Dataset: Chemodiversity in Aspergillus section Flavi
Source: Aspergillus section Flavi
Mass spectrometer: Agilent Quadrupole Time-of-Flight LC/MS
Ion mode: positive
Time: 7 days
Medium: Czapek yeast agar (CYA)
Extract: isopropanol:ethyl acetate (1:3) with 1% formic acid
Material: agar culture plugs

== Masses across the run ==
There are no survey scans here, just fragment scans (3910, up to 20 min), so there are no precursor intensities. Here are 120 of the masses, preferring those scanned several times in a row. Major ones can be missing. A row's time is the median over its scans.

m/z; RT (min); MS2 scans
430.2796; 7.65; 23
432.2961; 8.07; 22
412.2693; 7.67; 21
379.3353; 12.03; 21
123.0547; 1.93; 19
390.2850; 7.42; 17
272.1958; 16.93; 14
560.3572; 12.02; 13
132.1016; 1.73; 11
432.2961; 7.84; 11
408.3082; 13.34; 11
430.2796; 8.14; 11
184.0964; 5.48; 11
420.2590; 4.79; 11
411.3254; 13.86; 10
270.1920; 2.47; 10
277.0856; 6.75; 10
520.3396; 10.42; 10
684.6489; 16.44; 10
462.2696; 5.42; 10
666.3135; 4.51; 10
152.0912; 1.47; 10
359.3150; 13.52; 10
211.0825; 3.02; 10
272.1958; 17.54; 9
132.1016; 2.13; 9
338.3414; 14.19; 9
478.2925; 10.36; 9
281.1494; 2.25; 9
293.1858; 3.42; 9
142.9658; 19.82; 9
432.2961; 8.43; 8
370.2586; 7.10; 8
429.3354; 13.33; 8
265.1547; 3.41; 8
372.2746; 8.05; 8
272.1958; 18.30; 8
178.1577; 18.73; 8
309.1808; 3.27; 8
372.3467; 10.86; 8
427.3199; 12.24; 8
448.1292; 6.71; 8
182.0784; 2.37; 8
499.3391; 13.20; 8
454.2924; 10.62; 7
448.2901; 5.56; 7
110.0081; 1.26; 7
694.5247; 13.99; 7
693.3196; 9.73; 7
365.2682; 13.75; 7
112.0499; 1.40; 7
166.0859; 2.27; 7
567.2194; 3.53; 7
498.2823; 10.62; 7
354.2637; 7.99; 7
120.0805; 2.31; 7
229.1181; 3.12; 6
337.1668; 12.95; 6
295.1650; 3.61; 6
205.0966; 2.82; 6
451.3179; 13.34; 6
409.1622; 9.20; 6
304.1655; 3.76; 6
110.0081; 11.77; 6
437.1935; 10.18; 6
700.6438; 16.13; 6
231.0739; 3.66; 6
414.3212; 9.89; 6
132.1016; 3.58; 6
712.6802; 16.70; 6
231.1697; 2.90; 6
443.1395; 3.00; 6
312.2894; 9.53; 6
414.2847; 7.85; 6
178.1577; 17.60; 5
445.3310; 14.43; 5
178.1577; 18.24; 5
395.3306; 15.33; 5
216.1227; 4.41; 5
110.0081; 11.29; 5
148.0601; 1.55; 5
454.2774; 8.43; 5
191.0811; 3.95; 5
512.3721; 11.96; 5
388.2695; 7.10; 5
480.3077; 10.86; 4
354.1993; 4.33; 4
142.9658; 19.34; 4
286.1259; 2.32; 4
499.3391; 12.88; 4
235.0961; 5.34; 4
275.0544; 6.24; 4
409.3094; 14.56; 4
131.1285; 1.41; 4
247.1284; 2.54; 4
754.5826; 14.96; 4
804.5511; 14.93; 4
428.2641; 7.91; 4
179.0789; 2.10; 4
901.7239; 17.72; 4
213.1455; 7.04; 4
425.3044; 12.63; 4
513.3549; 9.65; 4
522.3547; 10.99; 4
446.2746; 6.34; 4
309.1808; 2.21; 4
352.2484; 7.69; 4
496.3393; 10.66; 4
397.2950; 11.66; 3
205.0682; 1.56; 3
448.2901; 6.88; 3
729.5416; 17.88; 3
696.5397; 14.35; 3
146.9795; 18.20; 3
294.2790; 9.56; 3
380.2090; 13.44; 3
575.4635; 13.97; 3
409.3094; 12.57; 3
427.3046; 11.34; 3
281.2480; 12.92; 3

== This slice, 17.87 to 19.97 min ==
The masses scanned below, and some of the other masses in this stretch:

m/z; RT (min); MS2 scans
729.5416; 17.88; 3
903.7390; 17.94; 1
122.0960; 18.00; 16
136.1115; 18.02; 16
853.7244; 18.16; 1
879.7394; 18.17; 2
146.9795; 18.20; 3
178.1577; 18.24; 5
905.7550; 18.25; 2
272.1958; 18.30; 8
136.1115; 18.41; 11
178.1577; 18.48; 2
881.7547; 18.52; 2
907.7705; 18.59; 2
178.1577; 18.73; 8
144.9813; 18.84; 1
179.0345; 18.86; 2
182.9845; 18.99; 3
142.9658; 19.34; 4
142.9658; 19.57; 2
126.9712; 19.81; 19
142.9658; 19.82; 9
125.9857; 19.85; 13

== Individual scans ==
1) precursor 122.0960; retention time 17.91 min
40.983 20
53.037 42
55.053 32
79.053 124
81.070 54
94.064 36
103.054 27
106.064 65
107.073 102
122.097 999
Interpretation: Ion formula C8H12N+; adduct and structure open. (p = 1.00).
Peaks: 122.097 = precursor; 107.073 = C7H9N+•; 106.064 = C7H8N+ (CH4 lost); 81.070 = C6H9+ (C2H3N lost); 79.053 = C6H7+ (C2H5N lost); 55.053 = C4H7+ (C4H5N lost)

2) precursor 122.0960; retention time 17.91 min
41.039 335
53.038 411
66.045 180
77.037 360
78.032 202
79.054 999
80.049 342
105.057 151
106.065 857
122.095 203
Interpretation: Ion C8H12N+, likely [M+H]+ of C8H11N; structure open. (p = 0.97).
Peaks: 122.095 = precursor; 106.065 = C7H8N+ (CH4 lost); 80.049 = C5H6N+ (C3H6 lost); 79.054 = C6H7+ (C2H5N lost); 53.038 = C4H5+ (C4H7N lost); 41.039 = C3H5+ (C5H7N lost)
Structure candidates for C8H11N [M+H]+, most likely first: 2,4,6-Trimethylpyridine, Cc1cc(C)nc(C)c1 28%; 2,3,6-trimethylpyridine, Cc1ccc(C)c(C)n1 6%; 2,3,5-Trimethylpyridine, Cc1cnc(C)c(C)c1 4%; not listed 62%

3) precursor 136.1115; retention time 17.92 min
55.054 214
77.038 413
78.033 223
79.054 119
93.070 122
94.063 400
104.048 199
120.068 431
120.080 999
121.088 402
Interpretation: Ion formula C9H14N+; adduct and structure open. (p = 1.00).
Peaks: 121.088 = C8H11N+•; 120.080 = C8H10N+ (CH4 lost); 93.070 = C7H9+ (C2H5N lost); 79.054 = C6H7+ (C3H7N lost); 78.033 = C5H4N+ (C4H10 lost); 77.038 = C6H5+ (C3H9N lost); 55.054 = C4H7+ (C5H7N lost)

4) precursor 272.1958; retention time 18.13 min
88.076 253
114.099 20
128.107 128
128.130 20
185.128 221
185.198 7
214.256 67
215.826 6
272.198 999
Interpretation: Fragments with one fitting formula: 128.107 C7H14NO+, 88.076 C4H10NO+. Formula candidates: C13H26N3O3+ 0.43.

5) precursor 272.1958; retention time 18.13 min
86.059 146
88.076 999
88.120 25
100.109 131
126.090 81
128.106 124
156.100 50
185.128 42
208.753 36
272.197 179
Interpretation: Fragments with one fitting formula: 88.076 C4H10NO+, 86.059 C4H8NO+. Formula candidates: C13H26N3O3+ 0.42.

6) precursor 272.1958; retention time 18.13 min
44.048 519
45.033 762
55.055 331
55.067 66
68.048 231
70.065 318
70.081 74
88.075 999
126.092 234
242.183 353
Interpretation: Fragments with one fitting formula: 88.075 C4H10NO+, 70.065 C4H8N+, 55.055 C4H7+, 45.033 C2H5O+.

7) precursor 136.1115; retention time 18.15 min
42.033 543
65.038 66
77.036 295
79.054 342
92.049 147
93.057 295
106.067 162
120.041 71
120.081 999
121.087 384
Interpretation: Ion formula C9H14N+; adduct and structure open. A better scan would help confirm this. (p = 0.98).
Peaks: 120.081 = C8H10N+ (CH4 lost); 93.057 = C6H7N+•; 92.049 = C6H6N+ (C3H8 lost); 79.054 = C6H7+ (C3H7N lost); 65.038 = C5H5+ (C4H9N lost); 42.033 = C2H4N+ (C7H10 lost)

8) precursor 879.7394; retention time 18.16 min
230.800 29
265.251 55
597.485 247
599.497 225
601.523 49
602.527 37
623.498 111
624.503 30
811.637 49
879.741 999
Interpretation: Ion C55H100NaO6+, likely [M+Na]+ of C55H100O6; structure open. (p = 0.90). Likely class: Glycerolipids. A better scan would help confirm this.
Peaks: 879.741 = precursor; 623.498 = C39H68NaO4+; 602.527 = C39H70O4+•; 599.497 = C37H68NaO4+; 265.251 = C18H33O+

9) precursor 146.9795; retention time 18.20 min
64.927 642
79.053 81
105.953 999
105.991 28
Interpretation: Likely inorganic or metal-containing ion. A better scan would help confirm this. (p = 0.75)

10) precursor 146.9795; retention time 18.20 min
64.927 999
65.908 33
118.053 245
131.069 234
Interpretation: Likely inorganic or metal-containing ion. A better scan would help confirm this. (p = 0.77)

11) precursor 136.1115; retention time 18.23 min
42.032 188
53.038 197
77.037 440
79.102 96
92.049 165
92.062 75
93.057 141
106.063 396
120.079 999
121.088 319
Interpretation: Ion formula C9H14N+; adduct and structure open. A better scan would help confirm this. Much of the strong signal is not assigned to this ion.

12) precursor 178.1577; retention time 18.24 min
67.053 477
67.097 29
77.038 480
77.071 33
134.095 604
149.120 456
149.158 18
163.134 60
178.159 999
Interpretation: Ion C12H20N+, likely [M+H]+ of C12H19N; structure open. A better scan would help confirm this. (p = 0.77).
Peaks: 178.159 = precursor; 149.120 = C10H15N+•; 134.095 = C9H12N+ (C3H8 lost); 77.038 = C6H5+

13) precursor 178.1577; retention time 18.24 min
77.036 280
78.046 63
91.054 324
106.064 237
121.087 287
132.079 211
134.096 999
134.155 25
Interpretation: Tentative composition C12H20N+. A better scan would help confirm this. (p = 0.72).
Peaks: 134.096 = C9H12N+ (C3H8 lost); 91.054 = C7H7+ (C5H13N lost)

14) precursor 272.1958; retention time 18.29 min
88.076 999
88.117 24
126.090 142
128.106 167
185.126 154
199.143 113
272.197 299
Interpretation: Fragments with one fitting formula: 88.076 C4H10NO+. Formula candidates: C13H26N3O3+ 0.13.

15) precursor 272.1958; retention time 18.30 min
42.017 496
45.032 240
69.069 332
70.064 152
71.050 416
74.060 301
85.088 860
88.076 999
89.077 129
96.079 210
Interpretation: Fragments with one fitting formula: 88.076 C4H10NO+, 74.060 C3H8NO+, 71.050 C4H7O+, 70.064 C4H8N+, 69.069 C5H9+.

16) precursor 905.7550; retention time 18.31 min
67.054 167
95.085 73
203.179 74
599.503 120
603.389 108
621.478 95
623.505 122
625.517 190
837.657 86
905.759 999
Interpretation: Tentative composition C59H101O6+. A better scan would help confirm this. (p = 0.72).
Peaks: 905.759 = precursor; 625.517 = C41H69O4+; 599.503 = C39H67O4+; 203.179 = C15H23+; 95.085 = C7H11+; 67.054 = C5H7+

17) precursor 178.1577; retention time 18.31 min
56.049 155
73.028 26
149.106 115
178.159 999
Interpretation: Ion C12H20N+, likely [M+H]+ of C12H19N; structure open. A better scan would help confirm this. (p = 0.77).
Peaks: 178.159 = precursor; 56.049 = C3H6N+
Structure candidates for C12H19N [M+H]+, most likely first: 5-ethyl-N-methyl-2-propan-2-ylaniline, CCc1ccc(C(C)C)c(NC)c1 16%; 5-ethyl-2-pentylpyridine, CCCCCc1ccc(CC)cn1 4%; not listed 80%

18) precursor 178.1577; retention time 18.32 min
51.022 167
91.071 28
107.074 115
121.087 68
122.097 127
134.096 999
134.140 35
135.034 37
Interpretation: Ion formula C12H20N+; adduct and structure open. A better scan would help confirm this. (p = 0.95).
Peaks: 134.096 = C9H12N+ (C3H8 lost); 51.022 = C4H3+

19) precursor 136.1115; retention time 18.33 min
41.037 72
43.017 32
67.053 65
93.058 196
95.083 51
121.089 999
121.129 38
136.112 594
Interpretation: Ion formula C9H14N+; adduct and structure open. A better scan would help confirm this. (p = 0.98).
Peaks: 136.112 = precursor; 121.089 = C8H11N+•; 67.053 = C5H7+ (C4H7N lost)

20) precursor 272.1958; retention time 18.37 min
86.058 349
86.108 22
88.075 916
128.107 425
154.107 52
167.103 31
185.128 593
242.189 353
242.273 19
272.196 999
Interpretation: Fragments with one fitting formula: 128.107 C7H14NO+, 88.075 C4H10NO+. Formula candidates: C13H26N3O3+ 0.31.

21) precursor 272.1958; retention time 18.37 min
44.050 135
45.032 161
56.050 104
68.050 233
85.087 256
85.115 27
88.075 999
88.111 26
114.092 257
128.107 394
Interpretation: Fragments with one fitting formula: 128.107 C7H14NO+, 88.075 C4H10NO+, 68.050 C4H6N+, 56.050 C3H6N+, 44.050 C2H6N+. Formula candidates: C13H26N3O3+ 0.47.

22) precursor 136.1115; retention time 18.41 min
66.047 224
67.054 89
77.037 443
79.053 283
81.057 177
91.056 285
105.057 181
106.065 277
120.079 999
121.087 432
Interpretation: Ion formula C9H14N+; adduct and structure open. A better scan would help confirm this. Much of the strong signal is not assigned to this ion.

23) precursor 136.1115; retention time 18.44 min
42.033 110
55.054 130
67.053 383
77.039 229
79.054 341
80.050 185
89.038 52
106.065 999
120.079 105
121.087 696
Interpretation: Ion formula C9H14N+; adduct and structure open. A better scan would help confirm this. (p = 0.98).
Peaks: 121.087 = C8H11N+•; 120.079 = C8H10N+ (CH4 lost); 106.065 = C7H8N+ (C2H6 lost); 80.050 = C5H6N+ (C4H8 lost); 79.054 = C6H7+ (C3H7N lost); 77.039 = C6H5+ (C3H9N lost); 55.054 = C4H7+ (C5H7N lost); 42.033 = C2H4N+ (C7H10 lost)

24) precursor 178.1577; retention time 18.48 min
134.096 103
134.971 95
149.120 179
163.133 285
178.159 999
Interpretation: Ion formula C12H20N+; adduct and structure open. A better scan would help confirm this.

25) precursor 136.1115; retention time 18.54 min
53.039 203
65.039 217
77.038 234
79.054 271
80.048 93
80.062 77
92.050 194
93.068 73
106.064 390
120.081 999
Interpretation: Ion formula C9H14N+; adduct and structure open. A better scan would help confirm this. (p = 0.95).
Peaks: 120.081 = C8H10N+ (CH4 lost); 106.064 = C7H8N+ (C2H6 lost); 92.050 = C6H6N+ (C3H8 lost); 79.054 = C6H7+ (C3H7N lost); 77.038 = C6H5+ (C3H9N lost); 65.039 = C5H5+ (C4H9N lost); 53.039 = C4H5+ (C5H9N lost)

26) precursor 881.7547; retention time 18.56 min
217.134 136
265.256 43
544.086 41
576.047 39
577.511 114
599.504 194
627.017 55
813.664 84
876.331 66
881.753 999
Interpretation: Tentative composition C55H102NaO6+.

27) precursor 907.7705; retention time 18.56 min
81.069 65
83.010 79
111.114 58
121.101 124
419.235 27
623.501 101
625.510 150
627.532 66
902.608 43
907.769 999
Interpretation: Tentative composition C57H104NaO6+. A better scan would help confirm this. (p = 0.75).
Peaks: 907.769 = precursor; 623.501 = C39H68NaO4+; 121.101 = C9H13+; 83.010 = C2H4NaO2+; 81.069 = C6H9+

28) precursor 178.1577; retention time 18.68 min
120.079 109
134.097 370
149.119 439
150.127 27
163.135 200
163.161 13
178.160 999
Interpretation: Ion C12H20N+, likely [M+H]+ of C12H19N; structure open. (p = 0.89).
Peaks: 178.160 = precursor; 163.135 = C11H17N+•; 150.127 = C10H16N+ (C2H4 lost); 149.119 = C10H15N+•; 134.097 = C9H12N+ (C3H8 lost)

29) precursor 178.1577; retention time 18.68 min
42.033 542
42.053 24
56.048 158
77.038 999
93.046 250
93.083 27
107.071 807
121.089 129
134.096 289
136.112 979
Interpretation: Ion C12H20N+, likely [M+H]+ of C12H19N; structure open. A better scan would help confirm this. (p = 0.71).
Peaks: 136.112 = C9H14N+ (C3H6 lost); 134.096 = C9H12N+ (C3H8 lost); 121.089 = C8H11N+•; 77.038 = C6H5+; 56.048 = C3H6N+

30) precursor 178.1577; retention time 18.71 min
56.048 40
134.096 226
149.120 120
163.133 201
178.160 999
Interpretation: Tentative composition C12H20N+. A better scan would help confirm this. (p = 0.86).
Peaks: 178.160 = precursor; 149.120 = C10H15N+•; 134.096 = C9H12N+ (C3H8 lost)

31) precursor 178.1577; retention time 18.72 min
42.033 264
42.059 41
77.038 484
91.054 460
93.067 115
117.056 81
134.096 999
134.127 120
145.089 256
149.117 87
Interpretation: Ion C12H20N+, likely [M+H]+ of C12H19N; structure open. A better scan would help confirm this. (p = 0.70).
Peaks: 134.096 = C9H12N+ (C3H8 lost); 91.054 = C7H7+ (C5H13N lost); 77.038 = C6H5+; 42.033 = C2H4N+

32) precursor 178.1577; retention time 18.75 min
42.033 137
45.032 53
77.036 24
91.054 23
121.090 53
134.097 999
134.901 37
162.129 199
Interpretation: Ion formula C12H20N+; adduct and structure open. A better scan would help confirm this. (p = 0.91).
Peaks: 134.097 = C9H12N+ (C3H8 lost)

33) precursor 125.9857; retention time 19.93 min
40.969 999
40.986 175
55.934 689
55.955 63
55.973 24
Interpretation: Likely inorganic or metal-containing ion. (p = 0.65)

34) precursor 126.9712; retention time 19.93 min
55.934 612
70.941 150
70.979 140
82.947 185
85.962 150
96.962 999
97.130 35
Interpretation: Likely inorganic or metal-containing ion. (p = 0.80)

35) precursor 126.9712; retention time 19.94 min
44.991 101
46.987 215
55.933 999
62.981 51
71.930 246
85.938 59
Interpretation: Likely inorganic or metal-containing ion. (p = 0.80)

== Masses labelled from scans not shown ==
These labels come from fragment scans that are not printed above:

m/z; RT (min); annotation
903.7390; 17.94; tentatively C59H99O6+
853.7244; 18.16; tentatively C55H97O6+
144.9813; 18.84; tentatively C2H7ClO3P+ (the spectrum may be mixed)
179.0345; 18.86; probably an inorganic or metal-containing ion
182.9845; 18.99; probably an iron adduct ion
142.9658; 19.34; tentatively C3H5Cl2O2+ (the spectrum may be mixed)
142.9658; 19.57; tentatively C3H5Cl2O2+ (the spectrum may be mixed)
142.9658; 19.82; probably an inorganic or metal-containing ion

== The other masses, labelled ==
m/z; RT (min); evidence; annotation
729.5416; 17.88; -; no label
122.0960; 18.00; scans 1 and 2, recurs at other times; probably C8H11N [M+H]+ (perhaps background, or a peak's tail)
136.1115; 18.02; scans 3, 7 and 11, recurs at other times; C9H14N+ (perhaps background, or a peak's tail)
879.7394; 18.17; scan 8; probably C55H100O6 [M+Na]+
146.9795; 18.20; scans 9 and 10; probably an inorganic or metal-containing ion
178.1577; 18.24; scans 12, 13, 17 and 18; probably C12H19N [M+H]+
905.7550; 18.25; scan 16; tentatively C59H101O6+
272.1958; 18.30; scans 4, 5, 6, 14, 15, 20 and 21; no label
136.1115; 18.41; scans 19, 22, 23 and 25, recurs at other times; probably C9H14N+ (perhaps background, or a peak's tail)
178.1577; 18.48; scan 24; probably C12H20N+
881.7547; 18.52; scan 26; tentatively C55H102NaO6+
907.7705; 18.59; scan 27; tentatively C57H104NaO6+
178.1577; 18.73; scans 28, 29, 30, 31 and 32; probably C12H19N [M+H]+
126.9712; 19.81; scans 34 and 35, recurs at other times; probably an inorganic or metal-containing ion (perhaps background, or a peak's tail)
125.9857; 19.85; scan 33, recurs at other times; probably an inorganic or metal-containing ion (perhaps background, or a peak's tail)